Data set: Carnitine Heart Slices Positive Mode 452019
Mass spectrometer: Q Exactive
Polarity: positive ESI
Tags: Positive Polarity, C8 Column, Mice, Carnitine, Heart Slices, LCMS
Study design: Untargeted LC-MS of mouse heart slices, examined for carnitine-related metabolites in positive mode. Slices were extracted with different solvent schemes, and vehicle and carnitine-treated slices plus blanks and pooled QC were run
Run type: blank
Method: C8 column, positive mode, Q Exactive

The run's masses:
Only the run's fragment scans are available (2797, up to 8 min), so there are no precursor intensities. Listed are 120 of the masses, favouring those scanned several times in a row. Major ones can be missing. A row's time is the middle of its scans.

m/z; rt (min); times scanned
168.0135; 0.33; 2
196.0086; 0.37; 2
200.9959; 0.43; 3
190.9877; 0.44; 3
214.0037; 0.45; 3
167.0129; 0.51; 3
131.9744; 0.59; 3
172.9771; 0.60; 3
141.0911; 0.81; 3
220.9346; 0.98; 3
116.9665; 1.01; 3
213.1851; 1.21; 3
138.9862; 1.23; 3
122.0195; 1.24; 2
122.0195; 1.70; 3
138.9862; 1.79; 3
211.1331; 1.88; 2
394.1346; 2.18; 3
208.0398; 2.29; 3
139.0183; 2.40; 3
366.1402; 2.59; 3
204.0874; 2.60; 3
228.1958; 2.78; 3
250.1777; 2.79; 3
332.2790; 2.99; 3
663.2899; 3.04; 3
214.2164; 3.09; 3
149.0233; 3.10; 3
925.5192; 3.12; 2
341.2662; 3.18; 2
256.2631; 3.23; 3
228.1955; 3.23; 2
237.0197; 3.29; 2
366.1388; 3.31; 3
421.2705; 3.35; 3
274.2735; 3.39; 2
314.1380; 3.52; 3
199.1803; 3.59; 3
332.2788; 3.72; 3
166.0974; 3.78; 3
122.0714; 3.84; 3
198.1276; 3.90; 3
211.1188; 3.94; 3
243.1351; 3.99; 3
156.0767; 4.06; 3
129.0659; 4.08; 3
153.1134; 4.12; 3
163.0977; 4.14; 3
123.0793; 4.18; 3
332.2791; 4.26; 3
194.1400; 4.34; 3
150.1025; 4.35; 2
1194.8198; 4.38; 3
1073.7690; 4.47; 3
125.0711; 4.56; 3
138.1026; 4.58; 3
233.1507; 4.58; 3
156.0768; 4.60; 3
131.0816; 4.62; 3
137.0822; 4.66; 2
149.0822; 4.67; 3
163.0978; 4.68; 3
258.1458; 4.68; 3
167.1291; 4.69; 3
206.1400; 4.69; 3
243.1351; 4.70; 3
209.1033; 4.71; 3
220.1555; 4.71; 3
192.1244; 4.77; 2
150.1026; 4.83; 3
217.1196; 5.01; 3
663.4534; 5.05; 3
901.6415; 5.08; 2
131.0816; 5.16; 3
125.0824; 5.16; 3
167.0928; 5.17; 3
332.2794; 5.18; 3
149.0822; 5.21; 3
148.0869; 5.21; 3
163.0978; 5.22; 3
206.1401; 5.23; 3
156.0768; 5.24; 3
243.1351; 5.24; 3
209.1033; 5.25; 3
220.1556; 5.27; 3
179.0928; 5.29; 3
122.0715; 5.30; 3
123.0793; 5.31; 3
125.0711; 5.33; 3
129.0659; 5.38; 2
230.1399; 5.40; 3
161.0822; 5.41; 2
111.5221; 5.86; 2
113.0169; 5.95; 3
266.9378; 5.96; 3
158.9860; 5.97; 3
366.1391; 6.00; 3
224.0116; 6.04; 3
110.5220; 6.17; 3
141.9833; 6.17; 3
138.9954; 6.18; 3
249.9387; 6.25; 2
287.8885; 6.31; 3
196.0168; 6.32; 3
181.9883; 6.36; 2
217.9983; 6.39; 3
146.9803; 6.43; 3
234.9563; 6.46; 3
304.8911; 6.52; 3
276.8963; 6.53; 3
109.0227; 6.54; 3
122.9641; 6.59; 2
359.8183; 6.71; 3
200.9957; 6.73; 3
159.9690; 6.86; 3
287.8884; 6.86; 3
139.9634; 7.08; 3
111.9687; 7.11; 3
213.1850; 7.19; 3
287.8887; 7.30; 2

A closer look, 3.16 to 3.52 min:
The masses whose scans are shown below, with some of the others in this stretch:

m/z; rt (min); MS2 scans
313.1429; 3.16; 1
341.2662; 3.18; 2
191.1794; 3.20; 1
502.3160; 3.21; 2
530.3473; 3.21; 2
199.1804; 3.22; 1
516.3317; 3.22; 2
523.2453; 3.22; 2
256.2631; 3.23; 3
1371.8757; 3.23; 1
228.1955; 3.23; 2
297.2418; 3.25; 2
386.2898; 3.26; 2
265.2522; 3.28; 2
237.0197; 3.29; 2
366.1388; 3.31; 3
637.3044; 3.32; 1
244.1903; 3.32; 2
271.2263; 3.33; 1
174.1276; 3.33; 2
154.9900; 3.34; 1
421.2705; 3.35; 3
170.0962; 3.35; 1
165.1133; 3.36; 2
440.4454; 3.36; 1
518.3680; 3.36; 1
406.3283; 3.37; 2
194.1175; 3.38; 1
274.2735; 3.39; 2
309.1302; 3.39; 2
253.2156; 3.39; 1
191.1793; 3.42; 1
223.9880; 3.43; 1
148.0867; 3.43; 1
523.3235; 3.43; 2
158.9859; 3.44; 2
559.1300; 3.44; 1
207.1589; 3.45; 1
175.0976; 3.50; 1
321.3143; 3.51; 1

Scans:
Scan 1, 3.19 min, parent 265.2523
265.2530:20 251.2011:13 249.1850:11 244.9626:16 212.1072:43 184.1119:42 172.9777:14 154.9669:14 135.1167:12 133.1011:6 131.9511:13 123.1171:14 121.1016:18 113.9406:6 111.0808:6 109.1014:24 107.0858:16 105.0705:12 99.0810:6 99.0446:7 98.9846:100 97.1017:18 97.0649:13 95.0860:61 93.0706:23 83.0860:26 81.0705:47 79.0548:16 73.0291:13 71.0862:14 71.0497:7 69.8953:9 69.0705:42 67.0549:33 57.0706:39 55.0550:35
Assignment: Composition C18H33O+; not identified further. Estimated probability 0.99.
Annotated peaks:
- 265.2530: C18H33O+ (precursor)
- 135.1167: C10H15+
- 133.1011: C10H13+
- 123.1171: C9H15+
- 121.1016: C9H13+
- 111.0808: C7H11O+
- 109.1014: C8H13+
- 107.0858: C8H11+
- 105.0705: C8H9+
- 99.0810: C6H11O+
- 97.1017: C7H13+
- 97.0649: C6H9O+
- 95.0860: C7H11+
- 93.0706: C7H9+
- 83.0860: C6H11+
- 81.0705: C6H9+
- 79.0548: C6H7+
- 71.0862: C5H11+
- 71.0497: C4H7O+
- 69.0705: C5H9+
- 67.0549: C5H7+
- 57.0706: C4H9+
- 55.0550: C4H7+

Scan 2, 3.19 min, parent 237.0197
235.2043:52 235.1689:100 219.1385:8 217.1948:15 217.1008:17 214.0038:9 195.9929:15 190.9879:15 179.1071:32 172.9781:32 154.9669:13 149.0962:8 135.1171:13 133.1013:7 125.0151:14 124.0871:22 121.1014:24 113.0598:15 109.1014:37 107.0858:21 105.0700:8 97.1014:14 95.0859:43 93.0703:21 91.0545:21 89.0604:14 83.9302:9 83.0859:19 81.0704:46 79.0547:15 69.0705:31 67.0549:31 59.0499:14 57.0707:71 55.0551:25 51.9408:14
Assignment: Fragments with one fitting formula: 89.0604 C4H9O2+, 59.0499 C3H7O+, 57.0707 C4H9+.

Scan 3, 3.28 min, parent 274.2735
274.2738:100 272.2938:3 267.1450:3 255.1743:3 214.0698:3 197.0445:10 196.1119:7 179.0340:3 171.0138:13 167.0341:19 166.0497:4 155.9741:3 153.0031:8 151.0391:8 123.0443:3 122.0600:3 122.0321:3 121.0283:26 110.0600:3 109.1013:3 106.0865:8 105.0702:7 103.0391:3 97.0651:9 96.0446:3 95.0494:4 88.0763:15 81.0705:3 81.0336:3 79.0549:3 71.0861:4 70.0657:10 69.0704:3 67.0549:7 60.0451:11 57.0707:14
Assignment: Composition C16H36NO2+; not identified further.

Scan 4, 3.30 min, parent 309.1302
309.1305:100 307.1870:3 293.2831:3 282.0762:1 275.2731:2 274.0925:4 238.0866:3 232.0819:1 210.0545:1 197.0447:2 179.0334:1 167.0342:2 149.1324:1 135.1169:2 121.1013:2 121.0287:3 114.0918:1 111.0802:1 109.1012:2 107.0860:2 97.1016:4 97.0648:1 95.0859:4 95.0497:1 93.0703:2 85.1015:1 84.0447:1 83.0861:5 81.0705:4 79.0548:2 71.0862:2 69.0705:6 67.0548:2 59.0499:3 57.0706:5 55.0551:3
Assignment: Best ion formula, uncertain: C11H21N2O8+. The call may need more than this one scan. Estimated probability 0.72.
Annotated peaks:
- 309.1305: C11H21N2O8+ (precursor)
- 274.0925: C11H16NO7+ (H2O + NH3 lost)
- 232.0819: C9H14NO6+ (C2H7NO2 lost)
- 197.0447: C9H9O5+
- 179.0334: C9H7O4+
- 167.0342: C8H7O4+
- 135.1169: C10H15+
- 121.1013: C9H13+
- 121.0287: C7H5O2+
- 114.0918: C6H12NO+
- 111.0802: C7H11O+
- 109.1012: C8H13+
- 107.0860: C8H11+
- 97.1016: C7H13+
- 97.0648: C6H9O+
- 95.0859: C7H11+
- 95.0497: C6H7O+
- 93.0703: C7H9+
- 85.1015: C6H13+
- 84.0447: C4H6NO+
- 83.0861: C6H11+
- 81.0705: C6H9+
- 79.0548: C6H7+
- 71.0862: C5H11+
- 69.0705: C5H9+
- 67.0548: C5H7+
- 59.0499: C3H7O+
- 57.0706: C4H9+
- 55.0551: C4H7+
Chance of each structure for C11H20N2O8 [M+H]+:
- 30% NC(=O)CCC(NCC(=O)C(O)C(O)C(O)CO)C(=O)O
- 70% not listed

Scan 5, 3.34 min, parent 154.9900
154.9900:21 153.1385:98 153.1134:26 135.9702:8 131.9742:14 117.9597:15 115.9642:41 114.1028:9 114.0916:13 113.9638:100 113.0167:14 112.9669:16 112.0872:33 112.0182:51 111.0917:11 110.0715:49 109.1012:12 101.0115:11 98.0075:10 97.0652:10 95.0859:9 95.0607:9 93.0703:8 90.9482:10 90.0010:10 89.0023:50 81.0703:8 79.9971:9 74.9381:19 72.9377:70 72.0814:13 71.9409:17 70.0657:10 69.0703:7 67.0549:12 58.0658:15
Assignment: Not annotated.

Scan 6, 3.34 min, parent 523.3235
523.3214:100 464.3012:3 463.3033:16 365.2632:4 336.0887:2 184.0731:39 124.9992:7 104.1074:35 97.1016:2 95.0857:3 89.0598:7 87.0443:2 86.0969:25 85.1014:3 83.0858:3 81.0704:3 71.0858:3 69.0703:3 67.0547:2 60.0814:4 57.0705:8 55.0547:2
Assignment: Losses from the precursor: C2H4O2 to 463.3033. Fragments with one fitting formula: 104.1074 C5H14NO+, 95.0857 C7H11+, 89.0598 C4H9O2+, 86.0969 C5H12N+, 85.1014 C6H13+, 83.0858 C6H11+, 81.0704 C6H9+, 71.0858 C5H11+, 69.0703 C5H9+, 67.0547 C5H7+, 60.0814 C3H10N+, 57.0705 C4H9+, 55.0547 C4H7+.

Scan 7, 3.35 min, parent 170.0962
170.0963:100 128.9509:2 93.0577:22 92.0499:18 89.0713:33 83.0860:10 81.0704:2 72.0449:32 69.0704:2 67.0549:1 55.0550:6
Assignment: Composition C12H12N+; not identified further.

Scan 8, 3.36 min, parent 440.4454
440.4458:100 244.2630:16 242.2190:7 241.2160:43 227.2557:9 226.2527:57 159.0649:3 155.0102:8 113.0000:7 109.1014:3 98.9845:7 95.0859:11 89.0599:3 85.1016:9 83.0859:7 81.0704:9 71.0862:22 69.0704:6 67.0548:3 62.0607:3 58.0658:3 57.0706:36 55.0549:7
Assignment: Likely formula C28H57NO2 ([M+H]+, ion C28H58NO2+). Estimated probability 0.97.
Annotated peaks:
- 440.4458: C28H58NO2+ (precursor)
- 241.2160: C15H29O2+
- 226.2527: C15H32N+
- 109.1014: C8H13+
- 95.0859: C7H11+
- 85.1016: C6H13+
- 83.0859: C6H11+
- 81.0704: C6H9+
- 71.0862: C5H11+
- 69.0704: C5H9+
- 67.0548: C5H7+
- 62.0607: C2H8NO+
- 58.0658: C3H8N+
- 57.0706: C4H9+
- 55.0549: C4H7+

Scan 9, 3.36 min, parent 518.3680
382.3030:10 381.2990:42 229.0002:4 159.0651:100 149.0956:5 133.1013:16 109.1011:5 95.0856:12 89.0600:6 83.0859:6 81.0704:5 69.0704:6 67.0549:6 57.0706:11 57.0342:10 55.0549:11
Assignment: Likely formula C27H48O8 ([M+NH4]+, ion C27H52NO8+). Estimated probability 0.93.
Annotated peaks:
- 159.0651: C7H11O4+
- 149.0956: C10H13O+
- 133.1013: C10H13+
- 109.1011: C8H13+
- 95.0856: C7H11+
- 83.0859: C6H11+
- 81.0704: C6H9+
- 69.0704: C5H9+
- 67.0549: C5H7+
- 57.0706: C4H9+
- 57.0342: C3H5O+
- 55.0549: C4H7+
Chance of each structure for C27H48O8 [M+NH4]+:
- 45% 2,3-diacetyloxypropyl 12-acetyloxyoctadecanoate, CCCCCCC(CCCCCCCCCCC(=O)OCC(COC(C)=O)OC(C)=O)OC(C)=O
- 7% 1,3-diacetyloxypropan-2-yl 12-acetyloxyoctadecanoate, CCCCCCC(CCCCCCCCCCC(=O)OC(COC(C)=O)COC(C)=O)OC(C)=O
- 6% CCCCCCCC(CCCCCCCCCC(=O)OCC(COC(C)=O)OC(C)=O)OC(C)=O
- 4% 2,3-diacetyloxypropyl 9-acetyloxyoctadecanoate, CCCCCCCCCC(CCCCCCCC(=O)OCC(COC(C)=O)OC(C)=O)OC(C)=O
- 3% 1,3-diacetyloxypropan-2-yl 10-acetyloxyoctadecanoate, CCCCCCCCC(CCCCCCCCC(=O)OC(COC(C)=O)COC(C)=O)OC(C)=O
- 35% not listed

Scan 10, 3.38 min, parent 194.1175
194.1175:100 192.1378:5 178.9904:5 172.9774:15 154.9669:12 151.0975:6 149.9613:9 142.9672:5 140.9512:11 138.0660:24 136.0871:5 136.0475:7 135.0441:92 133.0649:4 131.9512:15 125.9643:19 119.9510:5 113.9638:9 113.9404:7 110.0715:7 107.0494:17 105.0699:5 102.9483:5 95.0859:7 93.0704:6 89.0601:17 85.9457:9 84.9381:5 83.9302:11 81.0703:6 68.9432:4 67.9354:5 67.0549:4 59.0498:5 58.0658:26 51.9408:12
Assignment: Likely formula C11H15NO2 ([M+H]+, ion C11H16NO2+). Estimated probability 0.81.
Annotated peaks:
- 194.1175: C11H16NO2+ (precursor)
- 135.0441: C8H7O2+ (C3H9N lost)
- 133.0649: C9H9O+ (C2H7NO lost)
- 107.0494: C7H7O+ (C4H9NO lost)
- 105.0699: C8H9+ (C3H7NO2 lost)
- 95.0859: C7H11+ (C4H5NO2 lost)
- 93.0704: C7H9+
- 81.0703: C6H9+
- 67.0549: C5H7+
- 59.0498: C3H7O+
- 58.0658: C3H8N+

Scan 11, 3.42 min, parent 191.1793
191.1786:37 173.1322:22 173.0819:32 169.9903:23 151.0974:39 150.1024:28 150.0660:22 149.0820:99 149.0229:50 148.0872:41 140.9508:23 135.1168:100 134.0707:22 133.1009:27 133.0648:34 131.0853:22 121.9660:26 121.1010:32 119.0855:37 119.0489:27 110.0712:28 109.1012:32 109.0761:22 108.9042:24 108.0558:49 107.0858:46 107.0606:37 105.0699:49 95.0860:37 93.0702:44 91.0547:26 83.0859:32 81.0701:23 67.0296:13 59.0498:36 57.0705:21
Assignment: Losses from the precursor: C4H8 to 135.1168. Fragments with one fitting formula: 135.1168 C10H15+, 133.1009 C10H13+, 121.1010 C9H13+, 119.0855 C9H11+, 109.1012 C8H13+, 107.0858 C8H11+, 105.0699 C8H9+, 95.0860 C7H11+, 93.0702 C7H9+, 91.0547 C7H7+, 83.0859 C6H11+, 81.0701 C6H9+, 57.0705 C4H9+.

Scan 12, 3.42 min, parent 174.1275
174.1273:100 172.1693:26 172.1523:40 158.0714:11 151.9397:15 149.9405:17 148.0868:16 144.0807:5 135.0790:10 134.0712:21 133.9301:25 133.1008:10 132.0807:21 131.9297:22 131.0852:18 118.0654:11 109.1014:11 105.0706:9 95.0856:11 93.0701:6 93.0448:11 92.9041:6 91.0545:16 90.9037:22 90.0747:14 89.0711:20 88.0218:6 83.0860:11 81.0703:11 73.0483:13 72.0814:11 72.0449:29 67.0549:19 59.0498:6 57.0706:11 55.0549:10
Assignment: Best ion formula, uncertain: C12H16N+.

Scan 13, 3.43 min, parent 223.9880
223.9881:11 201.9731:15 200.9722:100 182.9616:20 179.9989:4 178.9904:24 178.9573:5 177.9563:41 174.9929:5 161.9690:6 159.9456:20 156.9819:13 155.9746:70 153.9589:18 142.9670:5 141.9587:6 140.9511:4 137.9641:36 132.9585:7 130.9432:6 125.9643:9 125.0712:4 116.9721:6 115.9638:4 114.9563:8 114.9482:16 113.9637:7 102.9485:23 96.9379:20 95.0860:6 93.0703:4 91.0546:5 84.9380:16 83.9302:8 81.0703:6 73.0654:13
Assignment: Likely inorganic or metal-containing ion. Estimated probability 0.80.

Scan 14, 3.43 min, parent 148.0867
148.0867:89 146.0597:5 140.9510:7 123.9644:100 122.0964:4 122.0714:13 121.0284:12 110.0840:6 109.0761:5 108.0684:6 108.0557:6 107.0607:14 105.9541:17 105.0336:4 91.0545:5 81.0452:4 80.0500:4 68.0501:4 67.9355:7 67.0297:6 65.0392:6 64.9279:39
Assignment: Likely formula C8H9N3 ([M+H]+, ion C8H10N3+). Much of the strong signal is not assigned to this ion.

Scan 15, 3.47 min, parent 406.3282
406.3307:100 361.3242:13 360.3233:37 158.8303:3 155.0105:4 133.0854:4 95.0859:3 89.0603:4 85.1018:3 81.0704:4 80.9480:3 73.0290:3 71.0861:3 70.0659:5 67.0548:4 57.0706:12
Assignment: Best ion formula, uncertain: C23H45NNaO3+. A better scan would help confirm this. Estimated probability 0.75.
Annotated peaks:
- 406.3307: C23H45NNaO3+ (precursor)
- 360.3233: C22H43NNaO+ (CH2O2 lost)
- 95.0859: C7H11+
- 85.1018: C6H13+
- 81.0704: C6H9+
- 73.0290: C3H5O2+
- 71.0861: C5H11+
- 70.0659: C4H8N+
- 67.0548: C5H7+
- 57.0706: C4H9+

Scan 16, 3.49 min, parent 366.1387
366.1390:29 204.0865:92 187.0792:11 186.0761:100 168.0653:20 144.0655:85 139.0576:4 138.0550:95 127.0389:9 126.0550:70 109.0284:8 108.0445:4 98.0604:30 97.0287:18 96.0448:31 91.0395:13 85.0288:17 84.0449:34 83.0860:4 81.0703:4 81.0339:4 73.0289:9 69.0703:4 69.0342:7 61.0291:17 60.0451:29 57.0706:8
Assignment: Composition C14H24NO10+; not identified further. Estimated probability 1.00.
Annotated peaks:
- 366.1390: C14H24NO10+ (precursor)
- 204.0865: C8H14NO5+
- 186.0761: C8H12NO4+
- 168.0653: C8H10NO3+
- 144.0655: C6H10NO3+
- 138.0550: C7H8NO2+
- 127.0389: C6H7O3+
- 126.0550: C6H8NO2+
- 109.0284: C6H5O2+
- 108.0445: C6H6NO+
- 98.0604: C5H8NO+
- 97.0287: C5H5O2+
- 96.0448: C5H6NO+
- 91.0395: C3H7O3+
- 85.0288: C4H5O2+
- 84.0449: C4H6NO+
- 83.0860: C6H11+
- 81.0703: C6H9+
- 81.0339: C5H5O+
- 73.0289: C3H5O2+
- 69.0703: C5H9+
- 69.0342: C4H5O+
- 61.0291: C2H5O2+
- 60.0451: C2H6NO+
- 57.0706: C4H9+

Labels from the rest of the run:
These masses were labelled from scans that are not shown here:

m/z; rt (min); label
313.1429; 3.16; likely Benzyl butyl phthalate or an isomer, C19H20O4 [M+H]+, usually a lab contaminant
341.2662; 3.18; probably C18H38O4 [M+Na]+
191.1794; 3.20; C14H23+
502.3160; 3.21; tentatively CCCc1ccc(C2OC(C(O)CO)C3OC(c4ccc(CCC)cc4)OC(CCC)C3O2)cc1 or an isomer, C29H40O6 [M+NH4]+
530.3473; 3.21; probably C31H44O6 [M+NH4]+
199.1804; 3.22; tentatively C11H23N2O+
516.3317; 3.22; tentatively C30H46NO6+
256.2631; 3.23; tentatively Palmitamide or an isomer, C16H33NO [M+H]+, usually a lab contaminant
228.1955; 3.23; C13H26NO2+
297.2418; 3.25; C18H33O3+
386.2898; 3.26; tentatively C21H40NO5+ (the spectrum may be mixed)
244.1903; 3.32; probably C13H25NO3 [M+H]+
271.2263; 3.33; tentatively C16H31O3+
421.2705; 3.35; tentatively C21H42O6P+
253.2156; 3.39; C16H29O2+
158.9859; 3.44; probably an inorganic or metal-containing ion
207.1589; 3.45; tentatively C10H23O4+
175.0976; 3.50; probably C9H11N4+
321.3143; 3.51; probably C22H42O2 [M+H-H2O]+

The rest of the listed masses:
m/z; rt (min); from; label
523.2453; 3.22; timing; probably [M+K]+ of the molecule that gives 502.3160 (C29H40O6)
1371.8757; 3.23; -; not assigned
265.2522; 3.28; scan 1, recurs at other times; C18H33O+ (perhaps background, or a peak's tail)
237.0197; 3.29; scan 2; not assigned
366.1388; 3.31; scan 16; C14H24NO10+
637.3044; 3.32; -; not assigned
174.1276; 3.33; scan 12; tentatively C12H16N+
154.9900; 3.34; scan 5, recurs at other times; not assigned (perhaps background, or a peak's tail)
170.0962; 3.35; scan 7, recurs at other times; probably C12H12N+ (perhaps background, or a peak's tail)
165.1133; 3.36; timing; probably [M+NH4]+ of the molecule that gives 148.0867 (C8H9N3)
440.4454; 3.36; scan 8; probably C28H57NO2 [M+H]+
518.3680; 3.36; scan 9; probably C27H48O8 [M+NH4]+
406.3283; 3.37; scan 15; tentatively C23H45NNaO3+
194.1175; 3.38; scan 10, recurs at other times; probably C11H15NO2 [M+H]+ (perhaps background, or a peak's tail)
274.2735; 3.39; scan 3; probably C16H36NO2+
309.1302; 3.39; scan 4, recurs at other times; tentatively C11H21N2O8+ (perhaps background, or a peak's tail)
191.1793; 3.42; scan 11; not assigned
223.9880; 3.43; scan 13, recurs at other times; probably an inorganic or metal-containing ion (perhaps background, or a peak's tail)
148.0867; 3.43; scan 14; probably C8H9N3 [M+H]+ (the spectrum may be mixed)
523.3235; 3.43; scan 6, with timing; probably [M+Na]+ of the molecule that gives 518.3680 (C27H48O8)
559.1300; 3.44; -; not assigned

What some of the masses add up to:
- At 3.21 min, 2 masses probably come from one molecule, tentatively CCCc1ccc(C2OC(C(O)CO)C3OC(c4ccc(CCC)cc4)OC(CCC)C3O2)cc1 or an isomer (C29H40O6): 502.3160 [M+NH4]+ and 523.2453 [M+K]+.
- At 3.36 min, 2 masses probably come from one molecule, C27H48O8: 518.3680 [M+NH4]+ and 523.3235 [M+Na]+.
- At 3.43 min, 2 masses probably come from one molecule, C8H9N3: 148.0867 [M+H]+ and 165.1133 [M+NH4]+.